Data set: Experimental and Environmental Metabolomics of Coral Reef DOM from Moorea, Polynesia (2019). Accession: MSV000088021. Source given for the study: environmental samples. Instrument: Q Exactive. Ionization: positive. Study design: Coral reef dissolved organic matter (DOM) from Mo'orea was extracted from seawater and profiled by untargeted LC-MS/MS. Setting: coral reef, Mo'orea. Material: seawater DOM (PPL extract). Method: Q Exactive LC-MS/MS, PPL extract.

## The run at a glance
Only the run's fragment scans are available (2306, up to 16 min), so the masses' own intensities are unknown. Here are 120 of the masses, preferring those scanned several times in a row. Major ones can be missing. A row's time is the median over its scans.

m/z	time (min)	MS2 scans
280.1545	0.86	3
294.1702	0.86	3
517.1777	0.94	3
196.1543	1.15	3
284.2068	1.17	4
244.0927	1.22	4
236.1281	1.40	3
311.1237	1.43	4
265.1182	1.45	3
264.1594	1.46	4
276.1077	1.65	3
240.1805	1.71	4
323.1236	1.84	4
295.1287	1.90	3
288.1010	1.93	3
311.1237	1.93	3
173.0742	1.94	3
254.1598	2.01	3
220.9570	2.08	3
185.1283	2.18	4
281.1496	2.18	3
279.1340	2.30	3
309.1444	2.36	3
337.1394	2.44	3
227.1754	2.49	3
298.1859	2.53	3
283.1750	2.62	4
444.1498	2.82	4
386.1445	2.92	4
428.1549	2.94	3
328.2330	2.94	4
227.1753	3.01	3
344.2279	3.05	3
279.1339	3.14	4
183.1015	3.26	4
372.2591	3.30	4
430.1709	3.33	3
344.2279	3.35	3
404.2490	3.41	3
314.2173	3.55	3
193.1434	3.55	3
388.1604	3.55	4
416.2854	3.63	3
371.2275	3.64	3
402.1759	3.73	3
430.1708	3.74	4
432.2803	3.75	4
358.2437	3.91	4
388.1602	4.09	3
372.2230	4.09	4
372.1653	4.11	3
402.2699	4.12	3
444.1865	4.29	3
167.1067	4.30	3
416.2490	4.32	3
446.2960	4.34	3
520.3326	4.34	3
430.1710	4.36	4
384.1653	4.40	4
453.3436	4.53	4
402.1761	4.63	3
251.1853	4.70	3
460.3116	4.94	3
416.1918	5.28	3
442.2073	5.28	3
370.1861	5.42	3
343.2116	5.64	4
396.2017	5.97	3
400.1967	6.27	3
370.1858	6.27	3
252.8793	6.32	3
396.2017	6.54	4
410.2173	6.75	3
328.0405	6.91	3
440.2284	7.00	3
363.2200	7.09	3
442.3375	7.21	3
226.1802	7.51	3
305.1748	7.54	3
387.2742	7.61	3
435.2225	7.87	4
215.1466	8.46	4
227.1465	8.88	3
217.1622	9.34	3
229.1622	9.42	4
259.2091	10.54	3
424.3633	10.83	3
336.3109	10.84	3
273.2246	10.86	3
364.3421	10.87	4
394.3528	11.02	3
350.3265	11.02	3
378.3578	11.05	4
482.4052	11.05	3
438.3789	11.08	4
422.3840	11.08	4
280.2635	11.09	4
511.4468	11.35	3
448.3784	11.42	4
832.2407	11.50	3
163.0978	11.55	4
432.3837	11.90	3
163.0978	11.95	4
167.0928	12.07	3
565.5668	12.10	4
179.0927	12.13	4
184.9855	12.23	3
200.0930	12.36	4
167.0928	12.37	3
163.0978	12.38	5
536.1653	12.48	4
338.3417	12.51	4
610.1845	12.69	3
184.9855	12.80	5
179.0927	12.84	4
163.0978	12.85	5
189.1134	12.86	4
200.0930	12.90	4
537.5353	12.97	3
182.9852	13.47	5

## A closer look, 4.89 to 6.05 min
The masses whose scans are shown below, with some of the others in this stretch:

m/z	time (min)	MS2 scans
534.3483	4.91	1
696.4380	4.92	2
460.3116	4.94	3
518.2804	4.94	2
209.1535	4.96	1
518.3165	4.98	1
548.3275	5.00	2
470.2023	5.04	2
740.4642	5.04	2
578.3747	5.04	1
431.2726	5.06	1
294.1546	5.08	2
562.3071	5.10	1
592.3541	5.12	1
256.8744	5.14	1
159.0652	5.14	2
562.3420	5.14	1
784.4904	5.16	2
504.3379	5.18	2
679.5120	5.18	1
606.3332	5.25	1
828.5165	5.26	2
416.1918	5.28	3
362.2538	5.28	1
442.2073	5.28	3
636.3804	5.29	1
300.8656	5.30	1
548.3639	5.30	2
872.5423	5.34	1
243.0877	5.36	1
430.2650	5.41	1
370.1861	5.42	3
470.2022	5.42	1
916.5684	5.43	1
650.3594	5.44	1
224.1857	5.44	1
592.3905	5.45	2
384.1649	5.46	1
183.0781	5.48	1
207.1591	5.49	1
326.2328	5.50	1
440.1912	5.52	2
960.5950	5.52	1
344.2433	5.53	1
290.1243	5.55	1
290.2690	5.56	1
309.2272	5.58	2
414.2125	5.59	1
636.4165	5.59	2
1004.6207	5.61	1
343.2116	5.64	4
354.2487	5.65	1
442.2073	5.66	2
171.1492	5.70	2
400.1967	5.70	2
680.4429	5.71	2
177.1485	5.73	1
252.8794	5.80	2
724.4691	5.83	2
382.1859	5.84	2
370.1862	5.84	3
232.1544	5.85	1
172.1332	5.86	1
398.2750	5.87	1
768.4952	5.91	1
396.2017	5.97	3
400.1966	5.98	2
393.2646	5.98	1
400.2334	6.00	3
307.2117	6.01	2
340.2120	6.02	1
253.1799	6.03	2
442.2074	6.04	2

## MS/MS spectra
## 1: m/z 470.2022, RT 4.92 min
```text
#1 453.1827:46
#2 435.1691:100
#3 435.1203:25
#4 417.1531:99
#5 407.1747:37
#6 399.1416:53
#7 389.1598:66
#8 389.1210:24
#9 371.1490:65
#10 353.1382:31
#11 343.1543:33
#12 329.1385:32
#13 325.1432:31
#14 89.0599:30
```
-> Likely formula C22H28O10 ([M+NH4]+, ion C22H32NO10+). Confidence 0.93.
Annotated peaks: 389.1598 C21H25O7+; 371.1490 C21H23O6+; 353.1382 C21H21O5+; 343.1543 C20H23O5+; 329.1385 C19H21O5+; 325.1432 C20H21O4+; 89.0599 C4H9O2+

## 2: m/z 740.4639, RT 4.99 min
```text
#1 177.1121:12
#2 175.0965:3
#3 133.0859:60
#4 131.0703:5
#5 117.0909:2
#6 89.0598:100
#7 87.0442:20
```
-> Likely HO-PEG16-OH, OCCOCCOCCOCCOCCOCCOCCOCCOCCOCCOCCOCCOCCOCCOCCOCCO (C32H66O17, [M+NH4]+). Confidence 0.84.
Annotated peaks: 177.1121 C8H17O4+ (*CCOCCOCCOCCO); 133.0859 C6H13O3+ (*CCOCCOCCO); 131.0703 C6H11O3+; 89.0598 C4H9O2+ (*CCOCCO); 87.0442 C4H7O2+
Structure candidates for C32H66O17 [M+NH4]+, most likely first: HO-PEG16-OH, OCCOCCOCCOCCOCCOCCOCCOCCOCCOCCOCCOCCOCCOCCOCCOCCO (84%); none of these (16%)

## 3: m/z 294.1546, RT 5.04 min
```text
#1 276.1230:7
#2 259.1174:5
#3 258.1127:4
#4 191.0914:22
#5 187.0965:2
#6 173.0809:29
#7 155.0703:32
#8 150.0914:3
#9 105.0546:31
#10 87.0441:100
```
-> Tentatively 3R-[3R-(3R-Hydroxybutyryloxy)-butyryloxy)buteric acid, CC(O)CC(=O)OC(C)CC(=O)OC(C)CC(=O)O (C12H20O7, [M+NH4]+). Confidence 0.70.
Annotated peaks: 259.1174 C12H19O6+ loss of H2O + NH3; 191.0914 C8H15O5+; 173.0809 C8H13O4+; 155.0703 C8H11O3+; 105.0546 C4H9O3+; 87.0441 C4H7O2+
Structure candidates for C12H20O7 [M+NH4]+, most likely first: 3R-[3R-(3R-Hydroxybutyryloxy)-butyryloxy)buteric acid, CC(O)CC(=O)OC(C)CC(=O)OC(C)CC(=O)O (70%); none of these (30%)

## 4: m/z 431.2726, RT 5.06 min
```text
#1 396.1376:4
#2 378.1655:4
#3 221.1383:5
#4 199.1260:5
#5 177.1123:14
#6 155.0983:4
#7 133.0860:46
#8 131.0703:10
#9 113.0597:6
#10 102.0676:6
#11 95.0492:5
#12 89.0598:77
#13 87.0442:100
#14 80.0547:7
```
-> By mass alone: 133.0860 C6H13O3+, 131.0703 C6H11O3+, 113.0597 C6H9O2+, 89.0598 C4H9O2+, 87.0442 C4H7O2+. Possible markers: 133.0860 (polyethylene glycol unit), 89.0598 (polyethylene glycol unit). Formula: undetermined. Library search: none.

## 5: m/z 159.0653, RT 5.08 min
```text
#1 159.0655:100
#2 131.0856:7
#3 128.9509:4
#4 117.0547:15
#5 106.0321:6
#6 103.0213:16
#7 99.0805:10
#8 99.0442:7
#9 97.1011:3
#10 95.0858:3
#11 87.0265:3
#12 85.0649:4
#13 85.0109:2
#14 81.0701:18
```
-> Likely formula C7H10O4 ([M+H]+, ion C7H11O4+). Confidence 0.83.
Annotated peaks: 159.0655 C7H11O4+ (precursor); 117.0547 C5H9O3+ loss of C2H2O; 99.0442 C5H7O2+ loss of C2H4O2; 85.0649 C5H9O+ loss of C2H2O3; 81.0701 C6H9+ loss of CH2O4

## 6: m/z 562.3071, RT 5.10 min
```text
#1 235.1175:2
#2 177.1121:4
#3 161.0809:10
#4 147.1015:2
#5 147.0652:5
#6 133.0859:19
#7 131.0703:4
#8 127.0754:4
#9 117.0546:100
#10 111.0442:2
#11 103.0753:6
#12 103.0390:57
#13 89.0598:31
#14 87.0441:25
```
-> Tentatively COC(=O)COCCOCCOCCOCCOCCOCCOCCOCCOCCOCC(=O)O (C23H44O14, [M+NH4]+). Confidence 0.62. Likely class: Carboxylic acids and derivatives.
Annotated peaks: 161.0809 C7H13O4+; 147.0652 C6H11O4+; 133.0859 C6H13O3+; 131.0703 C6H11O3+; 127.0754 C7H11O2+; 117.0546 C5H9O3+; 103.0753 C5H11O2+; 103.0390 C4H7O3+; 89.0598 C4H9O2+; 87.0441 C4H7O2+
Structure candidates for C23H44O14 [M+NH4]+, most likely first: COC(=O)COCCOCCOCCOCCOCCOCCOCCOCCOCCOCC(=O)O (62%); none of these (38%)

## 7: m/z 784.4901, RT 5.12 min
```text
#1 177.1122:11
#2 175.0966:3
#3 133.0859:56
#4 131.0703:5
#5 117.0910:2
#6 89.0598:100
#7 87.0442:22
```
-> Likely HO-PEG17-OH, OCCOCCOCCOCCOCCOCCOCCOCCOCCOCCOCCOCCOCCOCCOCCOCCOCCO (C34H70O18, [M+NH4]+). Confidence 0.87.
Annotated peaks: 177.1122 C8H17O4+ (*CCOCCOCCOCCO); 133.0859 C6H13O3+ (*CCOCCOCCO); 131.0703 C6H11O3+; 89.0598 C4H9O2+ (*CCOCCO); 87.0442 C4H7O2+
Structure candidates for C34H70O18 [M+NH4]+, most likely first: HO-PEG17-OH, OCCOCCOCCOCCOCCOCCOCCOCCOCCOCCOCCOCCOCCOCCOCCOCCOCCO (87%); none of these (13%)

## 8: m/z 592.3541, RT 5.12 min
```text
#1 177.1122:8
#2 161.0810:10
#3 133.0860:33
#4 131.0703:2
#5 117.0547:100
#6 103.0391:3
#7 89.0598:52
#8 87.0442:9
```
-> Likely COC(=O)COCCOCCOCCOCCOCCOCCOCCOCCOCCOCCOCCO (C25H50O14, [M+NH4]+). Confidence 0.74. Likely class: Carboxylic acids and derivatives.
Annotated peaks: 177.1122 C8H17O4+ (*CCOCCOCCOCCO); 161.0810 C7H13O4+; 133.0860 C6H13O3+ (*CCOCCOCCO); 117.0547 C5H9O3+; 89.0598 C4H9O2+ (*CCOCCO); 87.0442 C4H7O2+
Structure candidates for C25H50O14 [M+NH4]+, most likely first: COC(=O)COCCOCCOCCOCCOCCOCCOCCOCCOCCOCCOCCO (74%); none of these (26%)

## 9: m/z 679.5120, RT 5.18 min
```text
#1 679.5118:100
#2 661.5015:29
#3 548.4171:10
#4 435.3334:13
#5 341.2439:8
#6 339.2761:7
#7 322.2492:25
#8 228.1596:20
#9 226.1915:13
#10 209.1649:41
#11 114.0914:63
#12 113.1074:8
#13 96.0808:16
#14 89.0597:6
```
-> Composition C36H67N6O6+; not identified further. Confidence 0.90.
Annotated peaks: 679.5118 C36H67N6O6+ (precursor); 661.5015 C36H65N6O5+ loss of H2O; 548.4171 C30H54N5O4+; 435.3334 C24H43N4O3+; 339.2761 C18H35N4O2+; 322.2492 C18H32N3O2+; 228.1596 C12H22NO3+; 226.1915 C12H24N3O+; 209.1649 C12H21N2O+; 114.0914 C6H12NO+; 113.1074 C6H13N2+; 96.0808 C6H10N+

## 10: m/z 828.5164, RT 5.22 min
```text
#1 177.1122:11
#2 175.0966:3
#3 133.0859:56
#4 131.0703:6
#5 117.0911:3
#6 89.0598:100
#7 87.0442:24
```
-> Likely OCCOCCOCCOCCOCCOCCOCCOCCOCCOCCOCCOCCOCCOCCOCCOCCOCCOCCO (C36H74O19, [M+NH4]+). Confidence 0.70. Likely class: Organooxygen compounds.
Annotated peaks: 177.1122 C8H17O4+ (*CCOCCOCCOCCO); 133.0859 C6H13O3+ (*CCOCCOCCO); 131.0703 C6H11O3+; 89.0598 C4H9O2+ (*CCOCCO); 87.0442 C4H7O2+
Structure candidates for C36H74O19 [M+NH4]+, most likely first: OCCOCCOCCOCCOCCOCCOCCOCCOCCOCCOCCOCCOCCOCCOCCOCCOCCOCCO (70%); none of these (30%)

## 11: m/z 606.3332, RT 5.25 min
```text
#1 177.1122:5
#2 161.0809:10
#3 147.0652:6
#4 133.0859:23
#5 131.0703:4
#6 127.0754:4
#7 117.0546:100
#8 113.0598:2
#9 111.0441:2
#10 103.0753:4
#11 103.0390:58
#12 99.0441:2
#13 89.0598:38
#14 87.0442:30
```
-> Likely formula C25H48O15 ([M+NH4]+, ion C25H52NO15+). Confidence 0.95.
Annotated peaks: 177.1122 C8H17O4+; 161.0809 C7H13O4+; 147.0652 C6H11O4+; 133.0859 C6H13O3+; 131.0703 C6H11O3+; 117.0546 C5H9O3+; 103.0753 C5H11O2+; 103.0390 C4H7O3+; 89.0598 C4H9O2+; 87.0442 C4H7O2+

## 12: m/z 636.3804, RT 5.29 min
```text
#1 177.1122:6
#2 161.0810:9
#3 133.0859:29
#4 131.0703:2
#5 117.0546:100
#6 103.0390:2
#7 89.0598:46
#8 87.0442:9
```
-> Likely COC(=O)COCCOCCOCCOCCOCCOCCOCCOCCOCCOCCOCCOCCO (C27H54O15, [M+NH4]+). Confidence 0.74.
Annotated peaks: 177.1122 C8H17O4+ (*CCOCCOCCOCCO); 161.0810 C7H13O4+; 133.0859 C6H13O3+ (*CCOCCOCCO); 117.0546 C5H9O3+; 89.0598 C4H9O2+ (*CCOCCO); 87.0442 C4H7O2+
Structure candidates for C27H54O15 [M+NH4]+, most likely first: COC(=O)COCCOCCOCCOCCOCCOCCOCCOCCOCCOCCOCCOCCO (74%); O=C(O)CCOCCOCCOCCOCCOCCOCCOCCOCCOCCOCCOCCOCCO (6%); none of these (20%)

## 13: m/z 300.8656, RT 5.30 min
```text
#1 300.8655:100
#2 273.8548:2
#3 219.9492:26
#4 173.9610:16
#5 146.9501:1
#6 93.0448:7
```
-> Likely inorganic or metal-containing ion. Confidence 0.65.

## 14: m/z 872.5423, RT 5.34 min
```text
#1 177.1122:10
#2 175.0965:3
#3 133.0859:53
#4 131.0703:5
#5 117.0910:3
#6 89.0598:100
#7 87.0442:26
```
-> Likely OCCOCCOCCOCCOCCOCCOCCOCCOCCOCCOCCOCCOCCOCCOCCOCCOCCOCCOCCO (C38H78O20, [M+NH4]+). Confidence 0.73.
Annotated peaks: 177.1122 C8H17O4+ (*CCOCCOCCOCCO); 133.0859 C6H13O3+ (*CCOCCOCCO); 131.0703 C6H11O3+; 89.0598 C4H9O2+ (*CCOCCO); 87.0442 C4H7O2+
Structure candidates for C38H78O20 [M+NH4]+, most likely first: OCCOCCOCCOCCOCCOCCOCCOCCOCCOCCOCCOCCOCCOCCOCCOCCOCCOCCOCCO (73%); none of these (27%)

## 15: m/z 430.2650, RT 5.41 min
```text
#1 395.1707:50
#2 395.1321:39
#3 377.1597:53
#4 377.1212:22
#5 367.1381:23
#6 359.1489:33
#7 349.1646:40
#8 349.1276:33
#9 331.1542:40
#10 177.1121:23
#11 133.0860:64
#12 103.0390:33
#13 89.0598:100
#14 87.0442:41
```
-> Best ion formula, uncertain: C18H40NO10+. A better scan would help confirm this. Much of the strong signal is not assigned to this ion.

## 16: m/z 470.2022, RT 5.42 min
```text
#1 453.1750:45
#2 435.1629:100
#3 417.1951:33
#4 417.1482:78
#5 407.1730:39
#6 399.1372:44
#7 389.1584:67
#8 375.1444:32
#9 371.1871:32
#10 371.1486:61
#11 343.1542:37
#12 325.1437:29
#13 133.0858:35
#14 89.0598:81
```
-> Likely formula C22H28O10 ([M+NH4]+, ion C22H32NO10+). Confidence 0.94.
Annotated peaks: 453.1750 C22H29O10+ loss of NH3; 375.1444 C20H23O7+; 371.1486 C21H23O6+; 343.1542 C20H23O5+; 325.1437 C20H21O4+; 133.0858 C6H13O3+; 89.0598 C4H9O2+

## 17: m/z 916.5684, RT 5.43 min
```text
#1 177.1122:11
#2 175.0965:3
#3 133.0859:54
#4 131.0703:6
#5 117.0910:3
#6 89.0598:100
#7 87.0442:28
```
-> Likely OCCOCCOCCOCCOCCOCCOCCOCCOCCOCCOCCOCCOCCOCCOCCOCCOCCOCCOCCOCCO (C40H82O21, [M+NH4]+). Confidence 0.77. Likely class: Organooxygen compounds.
Annotated peaks: 177.1122 C8H17O4+ (*CCOCCOCCOCCO); 133.0859 C6H13O3+ (*CCOCCOCCO); 131.0703 C6H11O3+; 89.0598 C4H9O2+ (*CCOCCO); 87.0442 C4H7O2+
Structure candidates for C40H82O21 [M+NH4]+, most likely first: OCCOCCOCCOCCOCCOCCOCCOCCOCCOCCOCCOCCOCCOCCOCCOCCOCCOCCOCCOCCO (77%); none of these (23%)

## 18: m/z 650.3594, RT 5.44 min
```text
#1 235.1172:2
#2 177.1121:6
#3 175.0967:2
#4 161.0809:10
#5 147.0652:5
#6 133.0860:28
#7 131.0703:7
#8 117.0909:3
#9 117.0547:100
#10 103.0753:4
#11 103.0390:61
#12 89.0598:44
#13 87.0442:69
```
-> Likely formula C27H52O16 ([M+NH4]+, ion C27H56NO16+). Confidence 0.96.
Annotated peaks: 177.1121 C8H17O4+; 161.0809 C7H13O4+; 147.0652 C6H11O4+; 133.0860 C6H13O3+; 131.0703 C6H11O3+; 117.0547 C5H9O3+; 103.0753 C5H11O2+; 103.0390 C4H7O3+; 89.0598 C4H9O2+; 87.0442 C4H7O2+

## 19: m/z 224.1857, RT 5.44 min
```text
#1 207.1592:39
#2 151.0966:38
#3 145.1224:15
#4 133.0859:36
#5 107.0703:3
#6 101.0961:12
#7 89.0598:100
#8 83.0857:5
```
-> Triethylene glycol monobutyl ether, CCCCOCCOCCOCCO; C10H22O4, [M+NH4]+. No standard was run. Confidence 0.96. Likely class: Organooxygen compounds.
Annotated peaks: 207.1592 C10H23O4+ loss of NH3; 151.0966 C6H15O4+ (*OCCOCCOCCO); 145.1224 C8H17O2+ (*CCOCCOCCCC); 101.0961 C6H13O+ (*CCOCCCC); 89.0598 C4H9O2+ (*CCOCCO); 83.0857 C6H11+
Structure candidates for C10H22O4 [M+NH4]+, most likely first: Triethylene glycol monobutyl ether, CCCCOCCOCCOCCO (96%); none of these (4%)

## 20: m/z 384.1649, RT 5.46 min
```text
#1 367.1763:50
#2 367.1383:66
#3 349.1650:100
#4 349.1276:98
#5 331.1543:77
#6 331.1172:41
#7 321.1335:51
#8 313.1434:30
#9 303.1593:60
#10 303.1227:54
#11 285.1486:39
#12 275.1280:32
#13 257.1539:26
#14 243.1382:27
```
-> Likely formula C18H22O8 ([M+NH4]+, ion C18H26NO8+). Confidence 0.94.
Annotated peaks: 367.1383 C18H23O8+ loss of NH3; 349.1276 C18H21O7+ loss of H2O + NH3; 331.1172 C18H19O6+ loss of 2 H2O + NH3; 321.1335 C17H21O6+ loss of CH5NO2; 303.1227 C17H19O5+; 275.1280 C16H19O4+; 257.1539 C17H21O2+; 243.1382 C16H19O2+

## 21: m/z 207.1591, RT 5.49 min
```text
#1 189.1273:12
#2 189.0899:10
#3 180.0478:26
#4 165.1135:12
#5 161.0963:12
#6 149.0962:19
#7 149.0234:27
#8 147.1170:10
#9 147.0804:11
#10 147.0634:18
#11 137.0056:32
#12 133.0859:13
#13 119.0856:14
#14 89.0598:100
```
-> Comes out with scan 19, and together they fit one molecule, C10H22O4, as [M+NH4]+ there and [M+H]+ here. Tentatively Triethylene glycol monobutyl ether, CCCCOCCOCCOCCO or a related isomer (C10H22O4, [M+H]+).

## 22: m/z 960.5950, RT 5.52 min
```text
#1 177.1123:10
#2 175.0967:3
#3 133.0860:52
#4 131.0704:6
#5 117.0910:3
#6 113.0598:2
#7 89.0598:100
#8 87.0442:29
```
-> Likely OCCOCCOCCOCCOCCOCCOCCOCCOCCOCCOCCOCCOCCOCCOCCOCCOCCOCCOCCOCCOCCO (C42H86O22, [M+NH4]+). Confidence 0.77.
Annotated peaks: 177.1123 C8H17O4+ (*CCOCCOCCOCCO); 133.0860 C6H13O3+ (*CCOCCOCCO); 131.0704 C6H11O3+; 89.0598 C4H9O2+ (*CCOCCO); 87.0442 C4H7O2+
Structure candidates for C42H86O22 [M+NH4]+, most likely first: OCCOCCOCCOCCOCCOCCOCCOCCOCCOCCOCCOCCOCCOCCOCCOCCOCCOCCOCCOCCOCCO (77%); none of these (23%)

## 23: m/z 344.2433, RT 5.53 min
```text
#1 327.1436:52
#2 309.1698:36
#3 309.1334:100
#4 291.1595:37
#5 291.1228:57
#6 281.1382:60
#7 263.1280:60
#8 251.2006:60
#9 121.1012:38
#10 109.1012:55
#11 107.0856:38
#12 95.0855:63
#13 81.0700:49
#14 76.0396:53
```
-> Best ion formula, uncertain: C18H34NO5+. Another ion of the same compound would help confirm this.

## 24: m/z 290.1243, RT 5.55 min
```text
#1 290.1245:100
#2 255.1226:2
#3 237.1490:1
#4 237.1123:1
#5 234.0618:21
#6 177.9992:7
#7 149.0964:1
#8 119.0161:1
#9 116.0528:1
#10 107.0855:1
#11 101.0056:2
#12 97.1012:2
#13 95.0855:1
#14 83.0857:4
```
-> Mass differences fit C4H8 to 234.0618. Ranked ion formulas (unconfirmed): C13H24NO2S2+, score 0.60. Top candidate: [M+H]+ of C13H23NO2S2. If C13H24NO2S2+: peaks explained: 234.0618 C9H16NO2S2+, 177.9992 C5H8NO2S2+, 119.0161 C4H7O2S+, 116.0528 C5H10NS+, 107.0855 C8H11+, 101.0056 C4H5OS+, 97.1012 C7H13+, 83.0857 C6H11+. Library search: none.

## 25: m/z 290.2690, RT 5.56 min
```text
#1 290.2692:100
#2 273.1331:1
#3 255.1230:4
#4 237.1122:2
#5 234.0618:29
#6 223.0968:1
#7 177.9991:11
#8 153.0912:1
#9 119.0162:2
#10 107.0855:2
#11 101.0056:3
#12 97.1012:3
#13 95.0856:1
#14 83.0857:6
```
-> Best ion formula, uncertain: C16H36NO3+. A better scan would help confirm this.

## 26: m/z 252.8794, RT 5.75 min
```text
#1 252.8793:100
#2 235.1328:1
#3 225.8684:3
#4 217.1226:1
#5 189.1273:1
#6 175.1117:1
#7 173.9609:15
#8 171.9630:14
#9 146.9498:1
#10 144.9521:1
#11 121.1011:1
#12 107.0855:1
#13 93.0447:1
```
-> Likely inorganic or metal-containing ion. A better scan would help confirm this. Confidence 0.78.

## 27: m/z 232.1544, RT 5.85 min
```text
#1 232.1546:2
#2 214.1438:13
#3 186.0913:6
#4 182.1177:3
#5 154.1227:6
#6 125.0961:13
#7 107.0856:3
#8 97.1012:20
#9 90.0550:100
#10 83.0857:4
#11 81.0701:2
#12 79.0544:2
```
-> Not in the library, but it fragments like 3-hydroxy-C8-homoserine lactone (CCCCCC(O)CC(=O)NC1CCOC1=O) offset by -12.0000 = -C. Ion C11H22NO4+, neutral C11H21NO4. The scaffold is a hypothesis.
Annotated peaks: 232.1546 C11H22NO4+ (precursor); 214.1438 C11H20NO3+ loss of H2O; 125.0961 C8H13O+; 107.0856 C8H11+; 97.1012 C7H13+; 90.0550 C3H8NO2+; 83.0857 C6H11+; 81.0701 C6H9+; 79.0544 C6H7+

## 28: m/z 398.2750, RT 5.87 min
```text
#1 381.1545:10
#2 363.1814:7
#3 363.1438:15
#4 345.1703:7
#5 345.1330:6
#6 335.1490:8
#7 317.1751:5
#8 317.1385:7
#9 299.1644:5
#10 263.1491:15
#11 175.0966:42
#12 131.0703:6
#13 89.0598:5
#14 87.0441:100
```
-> Likely formula C18H36O8 ([M+NH4]+, ion C18H40NO8+). Confidence 0.98.
Annotated peaks: 175.0966 C8H15O4+; 131.0703 C6H11O3+; 89.0598 C4H9O2+; 87.0441 C4H7O2+

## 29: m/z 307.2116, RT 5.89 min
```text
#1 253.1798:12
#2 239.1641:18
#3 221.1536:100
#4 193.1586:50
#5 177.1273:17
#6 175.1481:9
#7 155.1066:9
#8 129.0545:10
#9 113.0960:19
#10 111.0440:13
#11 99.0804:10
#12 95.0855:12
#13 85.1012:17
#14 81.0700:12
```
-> Composition C15H31O6+; not identified further. Another ion of the same compound would help confirm this. Confidence 0.95.
Annotated peaks: 253.1798 C15H25O3+ loss of 3 H2O; 239.1641 C14H23O3+; 221.1536 C14H21O2+; 193.1586 C13H21O+; 177.1273 C12H17O+; 175.1481 C13H19+; 155.1066 C9H15O2+; 129.0545 C6H9O3+; 113.0960 C7H13O+; 111.0440 C6H7O2+; 99.0804 C6H11O+; 95.0855 C7H11+; 85.1012 C6H13+; 81.0700 C6H9+

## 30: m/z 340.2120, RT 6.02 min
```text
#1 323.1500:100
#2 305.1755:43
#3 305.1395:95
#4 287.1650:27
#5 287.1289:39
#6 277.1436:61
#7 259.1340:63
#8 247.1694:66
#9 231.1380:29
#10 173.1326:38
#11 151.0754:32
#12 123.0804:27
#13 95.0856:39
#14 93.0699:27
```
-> Best ion formula, uncertain: C18H30NO5+. Confidence 0.63.
Annotated peaks: 305.1755 C18H25O4+ loss of H2O + NH3; 287.1650 C18H23O3+ loss of 2 H2O + NH3; 277.1436 C16H21O4+; 247.1694 C16H23O2+ loss of C2H7NO3; 231.1380 C15H19O2+; 173.1326 C13H17+; 151.0754 C9H11O2+; 123.0804 C8H11O+; 95.0856 C7H11+; 93.0699 C7H9+

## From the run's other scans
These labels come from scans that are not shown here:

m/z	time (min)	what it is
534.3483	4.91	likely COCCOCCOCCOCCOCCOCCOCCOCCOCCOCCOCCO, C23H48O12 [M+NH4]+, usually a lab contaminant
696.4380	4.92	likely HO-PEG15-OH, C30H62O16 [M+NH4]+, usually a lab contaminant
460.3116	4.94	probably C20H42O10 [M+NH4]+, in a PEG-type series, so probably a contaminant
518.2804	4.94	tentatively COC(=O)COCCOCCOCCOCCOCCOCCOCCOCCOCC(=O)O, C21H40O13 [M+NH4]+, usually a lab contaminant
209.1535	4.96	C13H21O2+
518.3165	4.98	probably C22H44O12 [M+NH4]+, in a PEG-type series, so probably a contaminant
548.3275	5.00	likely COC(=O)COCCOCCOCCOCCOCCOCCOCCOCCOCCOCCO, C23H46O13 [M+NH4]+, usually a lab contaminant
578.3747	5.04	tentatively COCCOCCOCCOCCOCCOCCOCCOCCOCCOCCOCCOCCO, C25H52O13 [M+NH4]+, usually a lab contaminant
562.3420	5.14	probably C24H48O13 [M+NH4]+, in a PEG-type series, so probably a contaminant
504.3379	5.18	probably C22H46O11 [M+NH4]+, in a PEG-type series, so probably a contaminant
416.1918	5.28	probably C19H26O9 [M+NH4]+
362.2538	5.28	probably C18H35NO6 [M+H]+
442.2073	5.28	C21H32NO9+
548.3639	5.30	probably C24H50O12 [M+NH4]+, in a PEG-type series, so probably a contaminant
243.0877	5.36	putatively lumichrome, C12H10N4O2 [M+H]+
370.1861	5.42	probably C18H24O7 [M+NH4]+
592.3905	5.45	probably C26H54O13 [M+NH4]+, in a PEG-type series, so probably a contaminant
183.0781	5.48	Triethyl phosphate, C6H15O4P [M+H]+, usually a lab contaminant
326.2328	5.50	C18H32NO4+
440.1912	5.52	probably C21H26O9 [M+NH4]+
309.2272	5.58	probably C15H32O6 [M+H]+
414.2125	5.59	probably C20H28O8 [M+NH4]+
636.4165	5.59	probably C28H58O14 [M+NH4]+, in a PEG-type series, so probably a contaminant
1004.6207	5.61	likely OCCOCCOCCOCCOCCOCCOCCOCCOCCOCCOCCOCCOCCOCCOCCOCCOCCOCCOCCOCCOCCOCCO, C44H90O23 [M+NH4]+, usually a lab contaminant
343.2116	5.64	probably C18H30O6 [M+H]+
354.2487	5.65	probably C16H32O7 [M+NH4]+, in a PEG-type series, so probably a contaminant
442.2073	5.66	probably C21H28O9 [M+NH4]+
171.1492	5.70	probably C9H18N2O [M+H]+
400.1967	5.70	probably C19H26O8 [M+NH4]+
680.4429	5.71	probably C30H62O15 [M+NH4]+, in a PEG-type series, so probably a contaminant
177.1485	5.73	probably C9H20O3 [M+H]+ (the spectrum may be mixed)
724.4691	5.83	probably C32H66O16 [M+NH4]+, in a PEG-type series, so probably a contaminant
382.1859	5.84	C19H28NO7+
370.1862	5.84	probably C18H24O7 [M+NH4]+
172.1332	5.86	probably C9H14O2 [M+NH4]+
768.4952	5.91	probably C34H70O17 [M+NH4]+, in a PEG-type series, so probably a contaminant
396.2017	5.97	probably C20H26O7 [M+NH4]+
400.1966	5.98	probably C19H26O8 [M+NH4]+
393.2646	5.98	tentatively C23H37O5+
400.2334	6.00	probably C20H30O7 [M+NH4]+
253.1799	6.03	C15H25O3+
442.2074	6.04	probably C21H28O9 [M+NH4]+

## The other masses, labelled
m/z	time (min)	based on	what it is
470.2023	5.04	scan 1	probably C22H28O10 [M+NH4]+
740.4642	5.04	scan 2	likely HO-PEG16-OH, C32H66O17 [M+NH4]+, usually a lab contaminant
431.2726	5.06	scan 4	unlabelled
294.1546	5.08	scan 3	tentatively 3R-[3R-(3R-Hydroxybutyryloxy)-butyryloxy)buteric acid, C12H20O7 [M+NH4]+
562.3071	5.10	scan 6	tentatively COC(=O)COCCOCCOCCOCCOCCOCCOCCOCCOCCOCC(=O)O, C23H44O14 [M+NH4]+, usually a lab contaminant
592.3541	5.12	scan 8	likely COC(=O)COCCOCCOCCOCCOCCOCCOCCOCCOCCOCCOCCO, C25H50O14 [M+NH4]+, usually a lab contaminant
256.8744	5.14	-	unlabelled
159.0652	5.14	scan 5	probably C7H10O4 [M+H]+
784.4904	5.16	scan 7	likely HO-PEG17-OH, C34H70O18 [M+NH4]+, usually a lab contaminant
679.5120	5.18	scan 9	C36H67N6O6+
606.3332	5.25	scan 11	probably C25H48O15 [M+NH4]+, in a PEG-type series, so probably a contaminant
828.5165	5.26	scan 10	likely OCCOCCOCCOCCOCCOCCOCCOCCOCCOCCOCCOCCOCCOCCOCCOCCOCCOCCO, C36H74O19 [M+NH4]+, usually a lab contaminant
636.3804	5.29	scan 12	likely COC(=O)COCCOCCOCCOCCOCCOCCOCCOCCOCCOCCOCCOCCO, C27H54O15 [M+NH4]+, usually a lab contaminant
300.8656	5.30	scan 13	probably an inorganic or metal-containing ion
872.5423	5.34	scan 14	likely OCCOCCOCCOCCOCCOCCOCCOCCOCCOCCOCCOCCOCCOCCOCCOCCOCCOCCOCCO, C38H78O20 [M+NH4]+, usually a lab contaminant
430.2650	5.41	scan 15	tentatively C18H40NO10+ (the spectrum may be mixed)
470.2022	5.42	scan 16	probably C22H28O10 [M+NH4]+
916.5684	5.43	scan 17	likely OCCOCCOCCOCCOCCOCCOCCOCCOCCOCCOCCOCCOCCOCCOCCOCCOCCOCCOCCOCCO, C40H82O21 [M+NH4]+, usually a lab contaminant
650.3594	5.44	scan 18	probably C27H52O16 [M+NH4]+, in a PEG-type series, so probably a contaminant
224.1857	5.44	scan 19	Triethylene glycol monobutyl ether, C10H22O4 [M+NH4]+, usually a lab contaminant
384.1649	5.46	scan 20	probably C18H22O8 [M+NH4]+
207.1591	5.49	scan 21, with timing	probably [M+H]+ of the molecule that gives 224.1857 (Triethylene glycol monobutyl ether), usually a lab contaminant
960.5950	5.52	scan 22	likely OCCOCCOCCOCCOCCOCCOCCOCCOCCOCCOCCOCCOCCOCCOCCOCCOCCOCCOCCOCCOCCO, C42H86O22 [M+NH4]+, usually a lab contaminant
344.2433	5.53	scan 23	tentatively C18H34NO5+
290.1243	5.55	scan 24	unlabelled
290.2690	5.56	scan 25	tentatively C16H36NO3+
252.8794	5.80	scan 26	probably an inorganic or metal-containing ion
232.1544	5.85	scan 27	C11H22NO4+
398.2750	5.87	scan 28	probably C18H36O8 [M+NH4]+, in a PEG-type series, so probably a contaminant
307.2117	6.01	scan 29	probably C15H31O6+
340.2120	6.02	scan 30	tentatively C18H30NO5+

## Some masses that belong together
- At 5.44 min, 2 masses probably come from one molecule, Triethylene glycol monobutyl ether (C10H22O4), usually a lab contaminant: 224.1857 [M+NH4]+ and 207.1591 [M+H]+.